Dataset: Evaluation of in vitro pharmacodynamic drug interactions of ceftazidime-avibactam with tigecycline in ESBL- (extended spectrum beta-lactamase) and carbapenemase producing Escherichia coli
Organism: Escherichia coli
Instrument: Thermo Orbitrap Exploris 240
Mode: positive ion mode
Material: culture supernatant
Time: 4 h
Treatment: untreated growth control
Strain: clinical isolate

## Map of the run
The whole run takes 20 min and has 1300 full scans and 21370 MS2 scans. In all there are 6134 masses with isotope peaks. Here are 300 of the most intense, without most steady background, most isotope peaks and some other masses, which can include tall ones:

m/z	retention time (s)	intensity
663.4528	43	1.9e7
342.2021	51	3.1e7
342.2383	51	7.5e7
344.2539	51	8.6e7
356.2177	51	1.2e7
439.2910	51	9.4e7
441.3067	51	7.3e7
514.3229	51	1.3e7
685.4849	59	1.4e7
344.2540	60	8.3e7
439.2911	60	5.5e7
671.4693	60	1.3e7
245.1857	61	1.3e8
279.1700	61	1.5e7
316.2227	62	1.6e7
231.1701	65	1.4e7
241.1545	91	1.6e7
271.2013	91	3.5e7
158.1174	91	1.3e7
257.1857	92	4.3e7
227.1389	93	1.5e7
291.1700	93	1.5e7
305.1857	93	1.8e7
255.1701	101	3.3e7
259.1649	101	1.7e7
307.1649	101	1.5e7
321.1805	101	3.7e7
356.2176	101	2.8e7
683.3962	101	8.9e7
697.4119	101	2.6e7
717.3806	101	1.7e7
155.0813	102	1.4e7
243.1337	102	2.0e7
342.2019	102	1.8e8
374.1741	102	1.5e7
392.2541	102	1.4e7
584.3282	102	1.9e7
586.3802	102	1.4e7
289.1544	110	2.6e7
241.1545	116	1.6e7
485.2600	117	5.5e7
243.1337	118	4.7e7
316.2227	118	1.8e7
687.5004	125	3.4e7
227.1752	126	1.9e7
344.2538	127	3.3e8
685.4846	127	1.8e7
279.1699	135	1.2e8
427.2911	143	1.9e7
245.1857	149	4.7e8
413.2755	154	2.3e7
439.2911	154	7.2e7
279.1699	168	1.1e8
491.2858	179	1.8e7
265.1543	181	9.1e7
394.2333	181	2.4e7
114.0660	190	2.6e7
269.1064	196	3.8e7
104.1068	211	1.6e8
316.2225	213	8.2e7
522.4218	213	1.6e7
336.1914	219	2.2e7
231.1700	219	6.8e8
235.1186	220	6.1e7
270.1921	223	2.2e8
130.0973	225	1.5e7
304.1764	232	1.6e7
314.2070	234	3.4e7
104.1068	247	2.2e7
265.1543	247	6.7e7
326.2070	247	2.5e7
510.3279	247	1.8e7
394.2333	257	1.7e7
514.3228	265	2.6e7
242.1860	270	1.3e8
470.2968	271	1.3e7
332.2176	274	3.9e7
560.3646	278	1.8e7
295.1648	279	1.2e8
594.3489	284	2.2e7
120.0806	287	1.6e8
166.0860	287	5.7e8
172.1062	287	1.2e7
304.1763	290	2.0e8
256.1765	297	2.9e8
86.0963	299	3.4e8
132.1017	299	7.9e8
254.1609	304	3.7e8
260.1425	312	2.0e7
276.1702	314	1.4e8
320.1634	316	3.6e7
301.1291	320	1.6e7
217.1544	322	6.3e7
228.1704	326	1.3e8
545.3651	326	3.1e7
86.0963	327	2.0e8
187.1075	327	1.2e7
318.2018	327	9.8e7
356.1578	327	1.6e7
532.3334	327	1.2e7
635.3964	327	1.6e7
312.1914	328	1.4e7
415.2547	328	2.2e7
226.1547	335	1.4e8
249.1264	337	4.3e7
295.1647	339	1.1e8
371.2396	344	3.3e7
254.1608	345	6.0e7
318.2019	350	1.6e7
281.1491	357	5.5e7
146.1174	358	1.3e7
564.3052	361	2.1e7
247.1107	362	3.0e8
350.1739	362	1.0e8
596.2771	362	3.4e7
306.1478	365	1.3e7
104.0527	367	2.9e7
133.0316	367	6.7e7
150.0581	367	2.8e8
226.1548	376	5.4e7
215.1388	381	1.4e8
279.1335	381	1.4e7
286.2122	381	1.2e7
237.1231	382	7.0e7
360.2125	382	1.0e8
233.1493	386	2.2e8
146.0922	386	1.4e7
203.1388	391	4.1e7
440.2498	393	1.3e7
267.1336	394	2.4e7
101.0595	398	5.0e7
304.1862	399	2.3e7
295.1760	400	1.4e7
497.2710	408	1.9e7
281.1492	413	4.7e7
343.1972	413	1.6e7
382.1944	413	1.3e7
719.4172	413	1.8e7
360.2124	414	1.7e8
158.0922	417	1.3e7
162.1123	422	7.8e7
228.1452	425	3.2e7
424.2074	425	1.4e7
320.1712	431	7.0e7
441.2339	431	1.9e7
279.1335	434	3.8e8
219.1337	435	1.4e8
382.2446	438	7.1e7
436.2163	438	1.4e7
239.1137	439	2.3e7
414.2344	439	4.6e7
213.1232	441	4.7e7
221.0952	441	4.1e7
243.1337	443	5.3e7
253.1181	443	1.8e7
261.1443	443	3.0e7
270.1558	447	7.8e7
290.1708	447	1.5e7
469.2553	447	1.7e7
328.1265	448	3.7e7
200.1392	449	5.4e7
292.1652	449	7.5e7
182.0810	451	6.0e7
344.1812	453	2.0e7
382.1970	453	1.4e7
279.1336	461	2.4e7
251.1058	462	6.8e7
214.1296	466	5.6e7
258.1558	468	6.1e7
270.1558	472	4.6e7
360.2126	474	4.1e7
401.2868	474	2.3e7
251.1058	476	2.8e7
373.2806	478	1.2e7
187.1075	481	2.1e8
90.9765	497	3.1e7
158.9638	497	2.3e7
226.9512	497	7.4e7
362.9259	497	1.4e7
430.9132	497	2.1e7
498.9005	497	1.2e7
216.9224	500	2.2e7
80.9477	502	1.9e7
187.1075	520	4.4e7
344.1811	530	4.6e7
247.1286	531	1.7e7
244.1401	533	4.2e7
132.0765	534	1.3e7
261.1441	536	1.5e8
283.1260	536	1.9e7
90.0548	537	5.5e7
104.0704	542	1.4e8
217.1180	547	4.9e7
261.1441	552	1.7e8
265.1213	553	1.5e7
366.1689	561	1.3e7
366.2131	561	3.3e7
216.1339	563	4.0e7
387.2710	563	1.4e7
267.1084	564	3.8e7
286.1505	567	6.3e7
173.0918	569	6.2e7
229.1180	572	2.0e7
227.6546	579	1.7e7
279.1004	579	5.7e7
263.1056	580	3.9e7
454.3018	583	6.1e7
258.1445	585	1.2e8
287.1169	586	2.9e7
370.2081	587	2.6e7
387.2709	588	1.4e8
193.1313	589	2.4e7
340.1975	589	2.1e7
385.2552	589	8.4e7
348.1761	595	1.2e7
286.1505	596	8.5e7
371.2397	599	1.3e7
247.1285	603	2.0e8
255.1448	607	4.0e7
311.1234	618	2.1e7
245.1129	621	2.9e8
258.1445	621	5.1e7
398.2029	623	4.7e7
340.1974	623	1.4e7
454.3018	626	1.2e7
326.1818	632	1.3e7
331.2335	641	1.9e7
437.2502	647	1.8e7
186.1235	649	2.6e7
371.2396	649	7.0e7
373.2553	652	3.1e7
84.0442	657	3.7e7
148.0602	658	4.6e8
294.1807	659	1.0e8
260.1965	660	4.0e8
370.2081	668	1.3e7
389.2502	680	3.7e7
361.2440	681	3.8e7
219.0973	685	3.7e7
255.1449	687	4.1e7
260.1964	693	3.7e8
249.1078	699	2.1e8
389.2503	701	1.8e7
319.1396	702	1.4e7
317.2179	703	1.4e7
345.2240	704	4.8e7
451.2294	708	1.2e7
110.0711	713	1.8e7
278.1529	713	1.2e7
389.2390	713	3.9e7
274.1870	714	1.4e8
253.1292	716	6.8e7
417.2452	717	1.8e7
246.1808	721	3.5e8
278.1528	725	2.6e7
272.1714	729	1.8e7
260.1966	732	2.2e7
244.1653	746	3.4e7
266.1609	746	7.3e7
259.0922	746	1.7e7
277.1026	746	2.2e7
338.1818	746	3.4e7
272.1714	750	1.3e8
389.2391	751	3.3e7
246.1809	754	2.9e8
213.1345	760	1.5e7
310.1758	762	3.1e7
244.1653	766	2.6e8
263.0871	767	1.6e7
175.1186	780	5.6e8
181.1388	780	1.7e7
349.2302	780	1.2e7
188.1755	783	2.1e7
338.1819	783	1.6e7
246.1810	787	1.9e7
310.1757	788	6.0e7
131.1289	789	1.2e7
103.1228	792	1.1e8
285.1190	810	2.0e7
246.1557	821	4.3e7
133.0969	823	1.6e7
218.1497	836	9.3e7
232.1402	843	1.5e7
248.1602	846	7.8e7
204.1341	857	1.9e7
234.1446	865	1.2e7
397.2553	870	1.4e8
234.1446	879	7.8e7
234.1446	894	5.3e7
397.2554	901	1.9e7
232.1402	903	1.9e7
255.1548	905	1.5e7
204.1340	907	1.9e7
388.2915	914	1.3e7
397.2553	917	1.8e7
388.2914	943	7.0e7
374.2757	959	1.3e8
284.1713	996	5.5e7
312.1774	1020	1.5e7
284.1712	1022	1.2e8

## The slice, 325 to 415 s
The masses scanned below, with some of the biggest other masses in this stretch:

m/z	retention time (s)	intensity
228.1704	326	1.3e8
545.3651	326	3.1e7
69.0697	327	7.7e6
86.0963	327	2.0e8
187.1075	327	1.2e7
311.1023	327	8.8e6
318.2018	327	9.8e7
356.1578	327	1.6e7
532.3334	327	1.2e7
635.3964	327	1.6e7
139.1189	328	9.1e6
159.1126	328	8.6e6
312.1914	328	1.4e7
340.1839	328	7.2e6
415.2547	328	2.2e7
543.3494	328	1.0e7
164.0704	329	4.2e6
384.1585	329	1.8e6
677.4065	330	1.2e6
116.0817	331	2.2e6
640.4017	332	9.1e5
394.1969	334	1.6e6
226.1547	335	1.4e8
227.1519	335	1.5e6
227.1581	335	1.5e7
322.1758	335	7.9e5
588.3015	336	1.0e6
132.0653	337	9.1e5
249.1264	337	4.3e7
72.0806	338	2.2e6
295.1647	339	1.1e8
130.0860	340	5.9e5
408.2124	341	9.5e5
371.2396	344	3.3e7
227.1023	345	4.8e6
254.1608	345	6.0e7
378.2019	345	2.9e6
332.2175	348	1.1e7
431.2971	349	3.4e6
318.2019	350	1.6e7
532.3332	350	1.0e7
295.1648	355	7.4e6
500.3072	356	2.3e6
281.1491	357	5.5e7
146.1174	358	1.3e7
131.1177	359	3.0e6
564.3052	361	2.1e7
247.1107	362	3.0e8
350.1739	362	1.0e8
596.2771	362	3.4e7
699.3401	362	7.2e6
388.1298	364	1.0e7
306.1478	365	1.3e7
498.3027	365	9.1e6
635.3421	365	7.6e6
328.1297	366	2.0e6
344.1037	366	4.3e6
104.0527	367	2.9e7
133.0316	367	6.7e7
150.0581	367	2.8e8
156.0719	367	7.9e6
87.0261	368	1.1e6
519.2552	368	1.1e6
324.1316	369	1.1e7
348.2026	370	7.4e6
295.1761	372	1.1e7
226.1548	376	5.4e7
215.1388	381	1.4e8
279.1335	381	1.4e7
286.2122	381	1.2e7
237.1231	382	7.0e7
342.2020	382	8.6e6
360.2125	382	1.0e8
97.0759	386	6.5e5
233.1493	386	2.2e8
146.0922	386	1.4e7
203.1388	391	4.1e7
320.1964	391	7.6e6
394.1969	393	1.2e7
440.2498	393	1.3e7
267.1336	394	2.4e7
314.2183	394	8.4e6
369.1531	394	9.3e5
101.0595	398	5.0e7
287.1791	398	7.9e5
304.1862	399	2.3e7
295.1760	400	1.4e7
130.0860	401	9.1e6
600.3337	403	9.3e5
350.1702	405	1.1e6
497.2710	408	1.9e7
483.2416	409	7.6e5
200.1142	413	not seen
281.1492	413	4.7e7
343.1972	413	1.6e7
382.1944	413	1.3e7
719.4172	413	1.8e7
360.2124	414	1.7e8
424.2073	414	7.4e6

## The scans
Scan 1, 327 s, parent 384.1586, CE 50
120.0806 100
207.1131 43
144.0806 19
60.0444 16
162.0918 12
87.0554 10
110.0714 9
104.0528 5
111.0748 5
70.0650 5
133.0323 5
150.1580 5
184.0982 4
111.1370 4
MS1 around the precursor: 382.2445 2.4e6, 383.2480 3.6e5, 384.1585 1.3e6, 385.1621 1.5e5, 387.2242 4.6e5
Peaks explained: 207.1131 C11H15N2O2+, 144.0806 C10H10N+, 120.0806 C8H10N+, 60.0444 C2H6NO+. Likely Ser-Phe-Met, CSCCC(NC(=O)C(Cc1ccccc1)NC(=O)C(N)CO)C(=O)O or a close isomer (C17H25N3O5S, [M+H]+). Likely class: Polypeptides.

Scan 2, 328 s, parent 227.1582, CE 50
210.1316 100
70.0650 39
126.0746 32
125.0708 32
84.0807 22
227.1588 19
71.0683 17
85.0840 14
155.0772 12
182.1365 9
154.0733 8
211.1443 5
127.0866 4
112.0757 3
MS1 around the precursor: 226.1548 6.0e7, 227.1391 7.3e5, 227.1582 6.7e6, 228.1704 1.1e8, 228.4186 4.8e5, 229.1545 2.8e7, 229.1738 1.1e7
Composition C11H20N3O2+; not identified further. The selected precursor is its M+1 isotope peak.

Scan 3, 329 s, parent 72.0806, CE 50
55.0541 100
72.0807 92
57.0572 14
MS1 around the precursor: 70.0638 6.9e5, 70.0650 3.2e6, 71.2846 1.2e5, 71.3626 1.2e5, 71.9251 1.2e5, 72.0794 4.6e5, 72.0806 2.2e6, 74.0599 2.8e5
Composition C4H10N+; not identified further.

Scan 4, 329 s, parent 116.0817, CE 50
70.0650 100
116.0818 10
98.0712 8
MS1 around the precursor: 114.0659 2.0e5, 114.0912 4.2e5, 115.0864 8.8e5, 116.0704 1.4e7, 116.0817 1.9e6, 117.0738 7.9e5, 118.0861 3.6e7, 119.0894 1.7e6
C4H10N3O+; most likely C4H9N3O as [M+H]+. No structure assigned. The spectrum may be mixed.

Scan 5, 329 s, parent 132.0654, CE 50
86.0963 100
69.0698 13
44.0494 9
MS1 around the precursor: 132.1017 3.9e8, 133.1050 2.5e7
Best ion formula, uncertain: C5H10NO3+. Some main peaks are unassigned, so the spectrum may be mixed. The spectrum may be mixed.

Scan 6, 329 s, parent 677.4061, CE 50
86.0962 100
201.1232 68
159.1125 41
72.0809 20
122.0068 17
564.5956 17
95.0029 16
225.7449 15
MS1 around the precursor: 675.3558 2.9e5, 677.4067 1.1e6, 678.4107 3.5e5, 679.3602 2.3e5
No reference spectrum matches. Candidate ion formulas, none certain: C29H61N2O15+, score 0.16. Fragments with one fitting formula: 159.1125 C7H15N2O2+, 86.0962 C5H12N+, 72.0809 C4H10N+. Possible markers: 86.0962 (leucine or isoleucine immonium).

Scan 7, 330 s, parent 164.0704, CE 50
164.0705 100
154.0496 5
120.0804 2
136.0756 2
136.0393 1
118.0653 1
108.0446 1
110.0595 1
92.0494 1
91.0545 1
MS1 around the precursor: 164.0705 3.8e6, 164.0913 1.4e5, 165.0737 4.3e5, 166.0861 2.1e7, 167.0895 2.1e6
Peaks explained: 136.0756 C8H10NO+, 136.0393 C7H6NO2+, 120.0804 C8H10N+, 118.0653 C8H8N+. Composition C9H10NO2+; not identified further. Likely class: Pyridines and derivatives.
Possible structures for C9H9NO2 [M+H]+ (probability):
- 2-cyclopropylpyridine-4-carboxylic acid, O=C(O)c1ccnc(C2CC2)c1 0.19
- not listed 0.81

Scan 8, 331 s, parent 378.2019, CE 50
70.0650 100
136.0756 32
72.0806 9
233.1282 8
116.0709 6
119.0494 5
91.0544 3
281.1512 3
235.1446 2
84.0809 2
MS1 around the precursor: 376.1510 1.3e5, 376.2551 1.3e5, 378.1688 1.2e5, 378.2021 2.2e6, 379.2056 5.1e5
Tentatively Pro-Tyr-Val, CC(C)C(NC(=O)C(Cc1ccc(O)cc1)NC(=O)C1CCCN1)C(=O)O or a related isomer (C19H27N3O5, [M+H]+).
Possible structures for C19H27N3O5 [M+H]+ (probability):
- Pro-Tyr-Val, CC(C)C(NC(=O)C(Cc1ccc(O)cc1)NC(=O)C1CCCN1)C(=O)O 0.20
- Val-Tyr-Pro, CC(C)C(N)C(=O)NC(Cc1ccc(O)cc1)C(=O)N1CCCC1C(=O)O 0.07
- Tyr-Val-Pro, CC(C)C(NC(=O)C(N)Cc1ccc(O)cc1)C(=O)N1CCCC1C(=O)O 0.06
- not listed 0.67

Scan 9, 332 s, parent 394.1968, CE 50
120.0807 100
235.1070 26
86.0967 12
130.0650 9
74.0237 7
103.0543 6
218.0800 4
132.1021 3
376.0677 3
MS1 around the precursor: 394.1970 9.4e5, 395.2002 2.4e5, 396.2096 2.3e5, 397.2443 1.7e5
Peaks explained: 235.1070 C12H15N2O3+, 130.0650 C9H8N+, 120.0807 C8H10N+, 103.0543 C8H7+, 86.0967 C5H12N+, 74.0237 C2H4NO2+. C19H28N3O6+; most likely C19H27N3O6 as [M+H]+. No structure assigned.

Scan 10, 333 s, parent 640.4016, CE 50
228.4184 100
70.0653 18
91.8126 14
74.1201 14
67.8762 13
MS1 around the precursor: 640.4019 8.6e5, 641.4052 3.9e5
Composition C30H54N7O8+; not identified further. This ion alone may not settle the call. Some main peaks are unassigned, so the spectrum may be mixed.

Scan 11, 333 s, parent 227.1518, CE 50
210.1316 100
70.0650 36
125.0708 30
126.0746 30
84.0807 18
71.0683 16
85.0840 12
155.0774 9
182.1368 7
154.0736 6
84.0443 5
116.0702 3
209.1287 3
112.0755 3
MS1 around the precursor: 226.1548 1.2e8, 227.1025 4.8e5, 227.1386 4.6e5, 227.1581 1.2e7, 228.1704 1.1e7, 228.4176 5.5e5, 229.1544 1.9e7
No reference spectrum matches. No formula scored well. Fragments with one fitting formula: 125.0708 C6H9N2O+, 84.0807 C5H10N+, 70.0650 C4H8N+. Possible markers: 84.0807 (lysine or pipecolate immonium), 70.0650 (proline immonium). The spectrum may be mixed.

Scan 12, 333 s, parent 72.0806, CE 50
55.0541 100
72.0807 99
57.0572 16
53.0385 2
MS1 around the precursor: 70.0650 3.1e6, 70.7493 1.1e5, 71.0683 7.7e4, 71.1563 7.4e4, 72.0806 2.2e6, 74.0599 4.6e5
Composition C4H10N+; not identified further.

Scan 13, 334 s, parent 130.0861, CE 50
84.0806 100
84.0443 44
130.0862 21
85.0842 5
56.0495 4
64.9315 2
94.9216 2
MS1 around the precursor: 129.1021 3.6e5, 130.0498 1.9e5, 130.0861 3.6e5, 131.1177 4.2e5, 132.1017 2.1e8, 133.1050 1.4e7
Assigned product ions: 84.0806 C5H10N+, 84.0443 C4H6NO+. Tentatively Pipecolic acid, O=C(O)C1CCCCN1 (C6H11NO2, [M+H]+). Likely class: Carboxylic acids and derivatives.
Possible structures for C6H11NO2 [M+H]+ (probability):
- Pipecolic acid, O=C(O)C1CCCCN1 0.70
- not listed 0.30

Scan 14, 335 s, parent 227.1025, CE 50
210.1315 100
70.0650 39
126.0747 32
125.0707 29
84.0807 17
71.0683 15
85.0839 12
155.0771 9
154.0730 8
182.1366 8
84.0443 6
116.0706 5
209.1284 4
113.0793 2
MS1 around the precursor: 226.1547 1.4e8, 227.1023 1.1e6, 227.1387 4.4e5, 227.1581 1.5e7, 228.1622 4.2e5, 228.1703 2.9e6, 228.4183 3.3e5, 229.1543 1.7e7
Composition C10H15N2O4+; not identified further. A better scan would help confirm this. The spectrum may be mixed.

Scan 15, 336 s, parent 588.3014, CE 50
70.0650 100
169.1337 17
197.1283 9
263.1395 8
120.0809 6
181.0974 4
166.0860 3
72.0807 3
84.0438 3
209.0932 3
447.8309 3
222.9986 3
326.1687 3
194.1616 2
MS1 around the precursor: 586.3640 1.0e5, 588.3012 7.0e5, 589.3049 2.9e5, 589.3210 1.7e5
Peaks explained: 169.1337 C9H17N2O+, 70.0650 C4H8N+. Tentatively CC(C)C(NC(=O)C1CCCN1)C(=O)NC(CCC(=O)O)C(=O)N1CCCC1C(=O)NC(Cc1ccccc1)C(=O)O or a related isomer (C29H41N5O8, [M+H]+).
Possible structures for C29H41N5O8 [M+H]+ (probability):
- CC(C)C(NC(=O)C1CCCN1)C(=O)NC(CCC(=O)O)C(=O)N1CCCC1C(=O)NC(Cc1ccccc1)C(=O)O 0.39
- CC(C)C(N)C(=O)N1CCCC1C(=O)NC(CCC(=O)O)C(=O)N1CCCC1C(=O)NC(Cc1ccccc1)C(=O)O (in silico) 0.06
- not listed 0.55

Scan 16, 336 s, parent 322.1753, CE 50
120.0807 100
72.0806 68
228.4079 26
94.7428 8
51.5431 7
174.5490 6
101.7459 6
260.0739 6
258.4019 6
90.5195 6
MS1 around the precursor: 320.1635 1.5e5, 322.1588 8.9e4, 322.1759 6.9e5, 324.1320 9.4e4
Peaks explained: 120.0807 C8H10N+, 72.0806 C4H10N+. Composition C16H24N3O4+; not identified further.

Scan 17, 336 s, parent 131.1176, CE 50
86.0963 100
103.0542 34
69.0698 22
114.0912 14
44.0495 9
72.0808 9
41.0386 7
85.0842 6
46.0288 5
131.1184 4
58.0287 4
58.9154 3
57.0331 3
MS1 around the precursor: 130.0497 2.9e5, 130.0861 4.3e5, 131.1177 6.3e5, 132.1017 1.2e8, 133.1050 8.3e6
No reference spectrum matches. No formula scored well. Neutral losses: NH3 to 114.0912, CH3NO to 86.0963. Fragments with one fitting formula: 114.0912 C6H12NO+, 86.0963 C5H12N+, 72.0808 C4H10N+, 69.0698 C5H9+, 44.0495 C2H6N+. Possible markers: 86.0963 (leucine or isoleucine immonium).

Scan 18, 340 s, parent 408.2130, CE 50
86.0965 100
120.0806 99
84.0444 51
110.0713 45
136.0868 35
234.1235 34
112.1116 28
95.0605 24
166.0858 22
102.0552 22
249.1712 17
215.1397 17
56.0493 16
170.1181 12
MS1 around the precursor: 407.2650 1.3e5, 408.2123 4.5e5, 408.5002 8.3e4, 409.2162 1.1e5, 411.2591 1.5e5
C20H30N3O6+; most likely C20H29N3O6 as [M+H]+. No structure assigned.
Possible structures for C20H29N3O6 [M+H]+ (probability):
- Glu-Leu-Phe, CC(C)CC(NC(=O)C(N)CCC(=O)O)C(=O)NC(Cc1ccccc1)C(=O)O 0.16
- Glu-Ile-Phe, CCC(C)C(NC(=O)C(N)CCC(=O)O)C(=O)NC(Cc1ccccc1)C(=O)O 0.11
- not listed 0.73

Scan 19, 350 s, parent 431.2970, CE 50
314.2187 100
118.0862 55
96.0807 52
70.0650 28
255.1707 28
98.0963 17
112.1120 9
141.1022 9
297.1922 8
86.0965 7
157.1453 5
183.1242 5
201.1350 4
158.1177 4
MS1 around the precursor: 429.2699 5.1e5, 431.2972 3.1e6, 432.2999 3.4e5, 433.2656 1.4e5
Assigned product ions: 314.2187 C14H28N5O3+, 118.0862 C5H12NO2+, 96.0807 C6H10N+, 70.0650 C4H8N+. Ion C19H39N6O5+; neutral C19H38N6O5, RDBE 4; structure open.

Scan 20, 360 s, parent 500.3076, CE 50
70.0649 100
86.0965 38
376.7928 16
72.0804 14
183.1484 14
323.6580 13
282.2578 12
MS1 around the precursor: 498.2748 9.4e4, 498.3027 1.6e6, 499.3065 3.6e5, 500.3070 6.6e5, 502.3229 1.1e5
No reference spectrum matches. No formula scored well. Fragments with one fitting formula: 86.0965 C5H12N+, 72.0804 C4H10N+, 70.0649 C4H8N+. Possible markers: 86.0965 (leucine or isoleucine immonium), 70.0649 (proline immonium).

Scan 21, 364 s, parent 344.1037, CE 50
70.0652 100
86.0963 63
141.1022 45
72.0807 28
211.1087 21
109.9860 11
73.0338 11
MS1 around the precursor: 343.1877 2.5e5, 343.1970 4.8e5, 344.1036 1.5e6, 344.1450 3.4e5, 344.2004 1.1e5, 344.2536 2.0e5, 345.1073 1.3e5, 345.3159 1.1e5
C12H23KN3O4S+; most likely C12H23N3O4S as [M+K]+. No structure assigned. This ion alone may not settle the call.

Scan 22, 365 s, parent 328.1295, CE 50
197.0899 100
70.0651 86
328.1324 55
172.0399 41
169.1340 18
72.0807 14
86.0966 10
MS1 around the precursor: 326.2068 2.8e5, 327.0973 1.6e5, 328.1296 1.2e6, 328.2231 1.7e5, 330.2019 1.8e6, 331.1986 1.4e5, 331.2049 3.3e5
Appears at about the same time as scan 21, and the two masses fit one molecule, C12H23N3O4S, as [M+K]+ there and [M+Na]+ here. Without that clue: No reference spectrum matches. No formula scored well. Fragments with one fitting formula: 86.0966 C5H12N+, 72.0807 C4H10N+, 70.0651 C4H8N+. Possible markers: 70.0651 (proline immonium).

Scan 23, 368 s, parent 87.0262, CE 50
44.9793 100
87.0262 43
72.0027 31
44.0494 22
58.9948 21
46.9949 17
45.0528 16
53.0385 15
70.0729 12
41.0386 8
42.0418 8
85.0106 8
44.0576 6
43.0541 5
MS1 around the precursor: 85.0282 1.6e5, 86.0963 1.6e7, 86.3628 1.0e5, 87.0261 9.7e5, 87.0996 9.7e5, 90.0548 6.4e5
Fragments: 58.9948 C2H3S+, 53.0385 C4H5+, 46.9949 CH3S+, 44.9793 CHS+. Best ion formula, uncertain: C4H7S+. May be an in-source fragment.

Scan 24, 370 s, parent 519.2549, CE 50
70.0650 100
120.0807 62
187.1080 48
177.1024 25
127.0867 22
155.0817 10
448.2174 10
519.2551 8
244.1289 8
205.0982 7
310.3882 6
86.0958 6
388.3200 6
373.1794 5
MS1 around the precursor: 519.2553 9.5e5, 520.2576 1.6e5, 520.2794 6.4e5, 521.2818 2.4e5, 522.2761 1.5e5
Peaks explained: 120.0807 C8H10N+, 70.0650 C4H8N+. C24H35N6O7+; most likely C24H34N6O7 as [M+H]+. No structure assigned.

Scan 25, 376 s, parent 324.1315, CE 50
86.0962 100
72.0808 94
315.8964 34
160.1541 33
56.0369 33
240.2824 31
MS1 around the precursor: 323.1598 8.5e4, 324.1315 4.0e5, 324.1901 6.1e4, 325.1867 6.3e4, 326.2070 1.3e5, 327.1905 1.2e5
Composition C13H23KN3O4+; not identified further. This ion alone may not settle the call.

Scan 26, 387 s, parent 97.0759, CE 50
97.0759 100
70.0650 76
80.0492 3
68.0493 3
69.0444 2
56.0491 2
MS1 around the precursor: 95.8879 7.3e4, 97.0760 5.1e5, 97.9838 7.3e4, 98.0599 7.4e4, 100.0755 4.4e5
Assigned ions: 80.0492 C5H6N+, 70.0650 C4H8N+. Composition C5H9N2+; not identified further.
Possible structures for C5H8N2 [M+H]+ (probability):
- 5-ethyl-1H-imidazole, CCc1cnc[nH]1 0.07
- 4,5-dimethyl-1H-imidazole, Cc1nc[nH]c1C 0.04
- not listed 0.89

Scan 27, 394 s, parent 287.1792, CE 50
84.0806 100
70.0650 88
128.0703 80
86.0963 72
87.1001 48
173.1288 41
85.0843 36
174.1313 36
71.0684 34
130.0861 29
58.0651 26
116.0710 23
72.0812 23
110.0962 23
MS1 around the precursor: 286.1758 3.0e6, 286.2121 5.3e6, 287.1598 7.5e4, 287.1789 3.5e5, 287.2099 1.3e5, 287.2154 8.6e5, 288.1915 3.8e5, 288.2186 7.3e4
Best ion formula, uncertain: C13H24N3O4+. The selected precursor is its M+1 isotope peak. The spectrum may be mixed.

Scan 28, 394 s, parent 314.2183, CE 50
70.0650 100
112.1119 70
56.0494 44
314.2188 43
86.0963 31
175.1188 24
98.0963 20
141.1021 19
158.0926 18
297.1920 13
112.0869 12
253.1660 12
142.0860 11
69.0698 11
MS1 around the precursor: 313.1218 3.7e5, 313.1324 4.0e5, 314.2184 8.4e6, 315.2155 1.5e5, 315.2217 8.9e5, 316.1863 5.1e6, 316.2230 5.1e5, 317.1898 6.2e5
Assigned product ions: 112.1119 C7H14N+, 70.0650 C4H8N+. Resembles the [M+H]+ spectrum of isoleucylarginine (CCC(C)C(N)C(=O)NC(CCCN=C(N)N)C(=O)O, m/z 288.2030); the precursor differs by +C2H2. Formula C14H27N5O3, [M+H]+. The link is tentative.

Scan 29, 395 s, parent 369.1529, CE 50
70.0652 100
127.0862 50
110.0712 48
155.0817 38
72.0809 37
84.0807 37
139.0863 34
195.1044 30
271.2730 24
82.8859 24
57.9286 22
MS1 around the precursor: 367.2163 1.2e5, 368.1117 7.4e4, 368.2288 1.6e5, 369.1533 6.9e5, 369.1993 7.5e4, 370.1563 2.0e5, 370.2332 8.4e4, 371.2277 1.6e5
C14H26KN4O5+; most likely C14H26N4O5 as [M+K]+. No structure assigned. This ion alone may not settle the call.

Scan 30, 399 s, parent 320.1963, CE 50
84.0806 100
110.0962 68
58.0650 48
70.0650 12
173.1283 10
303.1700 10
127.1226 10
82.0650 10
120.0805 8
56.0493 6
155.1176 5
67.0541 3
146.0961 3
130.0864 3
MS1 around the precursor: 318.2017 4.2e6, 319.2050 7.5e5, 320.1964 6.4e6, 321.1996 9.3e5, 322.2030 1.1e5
Assigned product ions: 110.0962 C7H12N+, 84.0806 C5H10N+. C17H26N3O3+; most likely C17H25N3O3 as [M+H]+. No structure assigned. Likely class: Carboxylic acids and derivatives.

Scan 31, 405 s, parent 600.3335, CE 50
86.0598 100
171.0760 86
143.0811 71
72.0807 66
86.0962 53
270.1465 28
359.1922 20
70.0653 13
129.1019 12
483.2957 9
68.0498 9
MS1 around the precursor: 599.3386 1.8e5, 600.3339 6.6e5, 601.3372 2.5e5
Peaks explained: 171.0760 C7H11N2O3+, 143.0811 C6H11N2O2+, 86.0598 C4H8NO+. C26H46N7O9+; most likely C26H45N7O9 as [M+H]+. No structure assigned.

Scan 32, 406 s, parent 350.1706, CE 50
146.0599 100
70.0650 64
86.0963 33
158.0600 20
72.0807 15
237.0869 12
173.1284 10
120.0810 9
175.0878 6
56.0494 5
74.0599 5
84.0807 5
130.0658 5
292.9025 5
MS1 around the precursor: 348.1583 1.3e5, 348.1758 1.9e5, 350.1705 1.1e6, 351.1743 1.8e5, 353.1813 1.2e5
Assigned product ions: 146.0599 C9H8NO+, 86.0963 C5H12N+, 70.0650 C4H8N+. Best ion formula, uncertain: C17H24N3O5+.

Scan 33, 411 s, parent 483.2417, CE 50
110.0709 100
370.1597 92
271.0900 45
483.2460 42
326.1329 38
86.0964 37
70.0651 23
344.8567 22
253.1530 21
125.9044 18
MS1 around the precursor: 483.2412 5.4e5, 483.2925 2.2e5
C20H36N4NaO8+; most likely C20H36N4O8 as [M+Na]+. No structure assigned. This ion alone may not settle the call.

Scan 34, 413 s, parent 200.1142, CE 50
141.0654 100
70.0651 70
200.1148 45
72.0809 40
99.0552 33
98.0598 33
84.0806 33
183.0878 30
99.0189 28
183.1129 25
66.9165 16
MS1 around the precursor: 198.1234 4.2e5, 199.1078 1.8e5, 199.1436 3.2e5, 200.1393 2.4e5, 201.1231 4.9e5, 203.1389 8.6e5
Fragment formulas: 141.0654 C6H9N2O2+, 99.0552 C4H7N2O+, 98.0598 C5H8NO+, 84.0806 C5H10N+, 72.0809 C4H10N+, 70.0651 C4H8N+. C7H14N5O2+; most likely C7H13N5O2 as [M+H]+. No structure assigned.
Possible structures for C7H13N5O2 [M+H]+ (probability):
- 2-[3-(2,5-dioxoimidazolidin-4-yl)propyl]guanidine, NC(N)=NCCCC1NC(=O)NC1=O 0.18
- 2-[(1S)-1-(2,5-dioxoimidazolidin-4-yl)propyl]guanidine, CCC(N=C(N)N)C1NC(=O)NC1=O 0.07
- not listed 0.75

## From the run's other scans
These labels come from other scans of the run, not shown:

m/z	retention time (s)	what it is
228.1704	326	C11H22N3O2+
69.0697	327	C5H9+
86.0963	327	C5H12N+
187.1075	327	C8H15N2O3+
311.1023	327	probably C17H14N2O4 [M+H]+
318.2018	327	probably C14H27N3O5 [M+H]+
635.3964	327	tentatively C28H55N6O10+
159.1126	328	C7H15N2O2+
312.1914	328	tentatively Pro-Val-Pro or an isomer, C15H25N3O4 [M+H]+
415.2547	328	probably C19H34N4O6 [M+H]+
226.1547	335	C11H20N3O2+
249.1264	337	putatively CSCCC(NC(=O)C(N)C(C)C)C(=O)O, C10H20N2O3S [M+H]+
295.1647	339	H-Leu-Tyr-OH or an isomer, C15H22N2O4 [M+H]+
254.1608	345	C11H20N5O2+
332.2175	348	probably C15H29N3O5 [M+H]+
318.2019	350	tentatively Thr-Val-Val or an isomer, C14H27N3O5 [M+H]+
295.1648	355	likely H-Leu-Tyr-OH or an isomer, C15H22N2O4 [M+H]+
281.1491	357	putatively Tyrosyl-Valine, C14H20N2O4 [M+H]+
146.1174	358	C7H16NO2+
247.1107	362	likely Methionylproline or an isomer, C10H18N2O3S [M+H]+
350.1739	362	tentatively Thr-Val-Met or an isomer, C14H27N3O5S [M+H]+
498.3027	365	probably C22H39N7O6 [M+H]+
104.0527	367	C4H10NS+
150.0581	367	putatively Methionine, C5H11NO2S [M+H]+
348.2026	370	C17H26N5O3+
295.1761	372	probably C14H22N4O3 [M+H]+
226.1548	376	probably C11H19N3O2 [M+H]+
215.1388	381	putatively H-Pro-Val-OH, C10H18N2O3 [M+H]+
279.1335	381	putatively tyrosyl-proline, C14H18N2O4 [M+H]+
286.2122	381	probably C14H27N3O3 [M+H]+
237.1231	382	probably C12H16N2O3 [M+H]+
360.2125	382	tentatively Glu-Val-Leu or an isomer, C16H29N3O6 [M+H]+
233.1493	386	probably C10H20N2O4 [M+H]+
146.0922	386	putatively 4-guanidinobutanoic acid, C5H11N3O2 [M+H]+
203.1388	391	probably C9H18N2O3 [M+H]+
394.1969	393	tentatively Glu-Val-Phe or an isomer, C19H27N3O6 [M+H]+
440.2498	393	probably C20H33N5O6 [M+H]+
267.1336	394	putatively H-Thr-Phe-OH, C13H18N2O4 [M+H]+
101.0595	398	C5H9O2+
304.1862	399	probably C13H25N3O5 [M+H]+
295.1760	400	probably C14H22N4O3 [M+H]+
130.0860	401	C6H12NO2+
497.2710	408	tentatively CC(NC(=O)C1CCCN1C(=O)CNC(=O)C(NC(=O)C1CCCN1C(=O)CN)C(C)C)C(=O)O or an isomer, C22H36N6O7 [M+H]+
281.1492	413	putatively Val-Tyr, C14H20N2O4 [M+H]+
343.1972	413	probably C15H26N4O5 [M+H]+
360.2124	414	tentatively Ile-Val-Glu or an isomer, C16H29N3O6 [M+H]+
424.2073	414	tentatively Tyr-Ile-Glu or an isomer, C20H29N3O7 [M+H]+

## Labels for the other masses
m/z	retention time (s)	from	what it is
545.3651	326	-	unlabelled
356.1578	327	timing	probably [M+K]+ of the molecule that gives 318.2018 (C14H27N3O5)
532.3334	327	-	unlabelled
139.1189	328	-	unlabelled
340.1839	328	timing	probably [M+Na]+ of the molecule that gives 318.2018 (C14H27N3O5)
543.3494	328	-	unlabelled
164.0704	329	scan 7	C9H10NO2+
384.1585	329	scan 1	likely Ser-Phe-Met or an isomer, C17H25N3O5S [M+H]+
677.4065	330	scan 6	unlabelled
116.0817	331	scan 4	probably C4H9N3O [M+H]+ (the spectrum may be mixed)
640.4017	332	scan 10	probably C30H54N7O8+ (the spectrum may be mixed)
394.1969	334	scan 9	probably C19H27N3O6 [M+H]+
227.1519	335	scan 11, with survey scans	probably an isotope peak of 226.1547
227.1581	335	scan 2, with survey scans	probably an isotope peak of 226.1547
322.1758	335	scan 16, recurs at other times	C16H24N3O4+ (perhaps background, or a peak's tail)
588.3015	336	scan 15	tentatively CC(C)C(NC(=O)C1CCCN1)C(=O)NC(CCC(=O)O)C(=O)N1CCCC1C(=O)NC(Cc1ccccc1)C(=O)O or an isomer, C29H41N5O8 [M+H]+
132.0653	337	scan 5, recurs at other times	tentatively C5H10NO3+ (the spectrum may be mixed) (perhaps background, or a peak's tail)
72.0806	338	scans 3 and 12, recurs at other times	C4H10N+ (perhaps background, or a peak's tail)
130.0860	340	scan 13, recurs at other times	tentatively Pipecolic acid, C6H11NO2 [M+H]+ (perhaps background, or a peak's tail)
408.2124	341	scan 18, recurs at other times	probably C20H29N3O6 [M+H]+ (perhaps background, or a peak's tail)
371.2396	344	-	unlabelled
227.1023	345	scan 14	probably C10H15N2O4+ (the spectrum may be mixed)
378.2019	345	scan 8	tentatively Pro-Tyr-Val or an isomer, C19H27N3O5 [M+H]+
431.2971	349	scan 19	C19H39N6O5+
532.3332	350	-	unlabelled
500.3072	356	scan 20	unlabelled
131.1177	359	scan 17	unlabelled
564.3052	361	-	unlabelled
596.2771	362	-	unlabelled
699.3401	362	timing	probably [2M+H]+ of the molecule that gives 350.1739 (tentatively Thr-Val-Met or an isomer)
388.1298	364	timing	probably [M+K]+ of the molecule that gives 350.1739 (tentatively Thr-Val-Met or an isomer)
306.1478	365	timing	probably [M+H]+ of the molecule that gives 344.1037 (C12H23N3O4S)
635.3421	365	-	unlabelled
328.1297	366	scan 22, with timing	probably [M+Na]+ of the molecule that gives 344.1037 (C12H23N3O4S)
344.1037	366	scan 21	probably C12H23N3O4S [M+K]+
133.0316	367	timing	probably [M+H-NH3]+ of the molecule that gives 150.0581 (putatively Methionine)
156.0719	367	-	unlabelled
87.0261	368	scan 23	tentatively C4H7S+
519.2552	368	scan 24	probably C24H34N6O7 [M+H]+
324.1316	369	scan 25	probably C13H23KN3O4+
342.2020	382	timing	probably [M+H-H2O]+ of the molecule that gives 360.2125 (tentatively Glu-Val-Leu or an isomer)
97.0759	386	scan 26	C5H9N2+
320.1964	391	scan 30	probably C17H25N3O3 [M+H]+
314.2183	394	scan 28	probably C14H27N5O3 [M+H]+
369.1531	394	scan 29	probably C14H26N4O5 [M+K]+
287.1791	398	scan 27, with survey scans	probably an isotope peak of 286.1757
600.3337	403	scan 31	probably C26H45N7O9 [M+H]+
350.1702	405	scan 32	tentatively C17H24N3O5+
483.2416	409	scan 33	probably C20H36N4O8 [M+Na]+
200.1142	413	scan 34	probably C7H13N5O2 [M+H]+ (not in the survey scan, so doubtful)
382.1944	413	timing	probably [M+Na]+ of the molecule that gives 360.2124 (tentatively Ile-Val-Glu or an isomer)
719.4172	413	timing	probably [2M+H]+ of the molecule that gives 360.2124 (tentatively Ile-Val-Glu or an isomer)

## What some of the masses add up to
- At 327 s, 3 masses probably come from one molecule, C14H27N3O5: 318.2018 [M+H]+, 340.1839 [M+Na]+ and 356.1578 [M+K]+.
- At 362 s, 3 masses probably come from one molecule, tentatively Thr-Val-Met or an isomer (C14H27N3O5S): 350.1739 [M+H]+, 388.1298 [M+K]+ and 699.3401 [2M+H]+.
- At 366 s, 3 masses probably come from one molecule, C12H23N3O4S: 344.1037 [M+K]+, 306.1478 [M+H]+ and 328.1297 [M+Na]+.
- At 367 s, 2 masses probably come from one molecule, putatively Methionine (C5H11NO2S): 150.0581 [M+H]+ and 133.0316 [M+H-NH3]+.
- At 382 s, 2 masses probably come from one molecule, tentatively Glu-Val-Leu or an isomer (C16H29N3O6): 360.2125 [M+H]+ and 342.2020 [M+H-H2O]+.
- At 414 s, 3 masses probably come from one molecule, tentatively Ile-Val-Glu or an isomer (C16H29N3O6): 360.2124 [M+H]+, 382.1944 [M+Na]+ and 719.4172 [2M+H]+.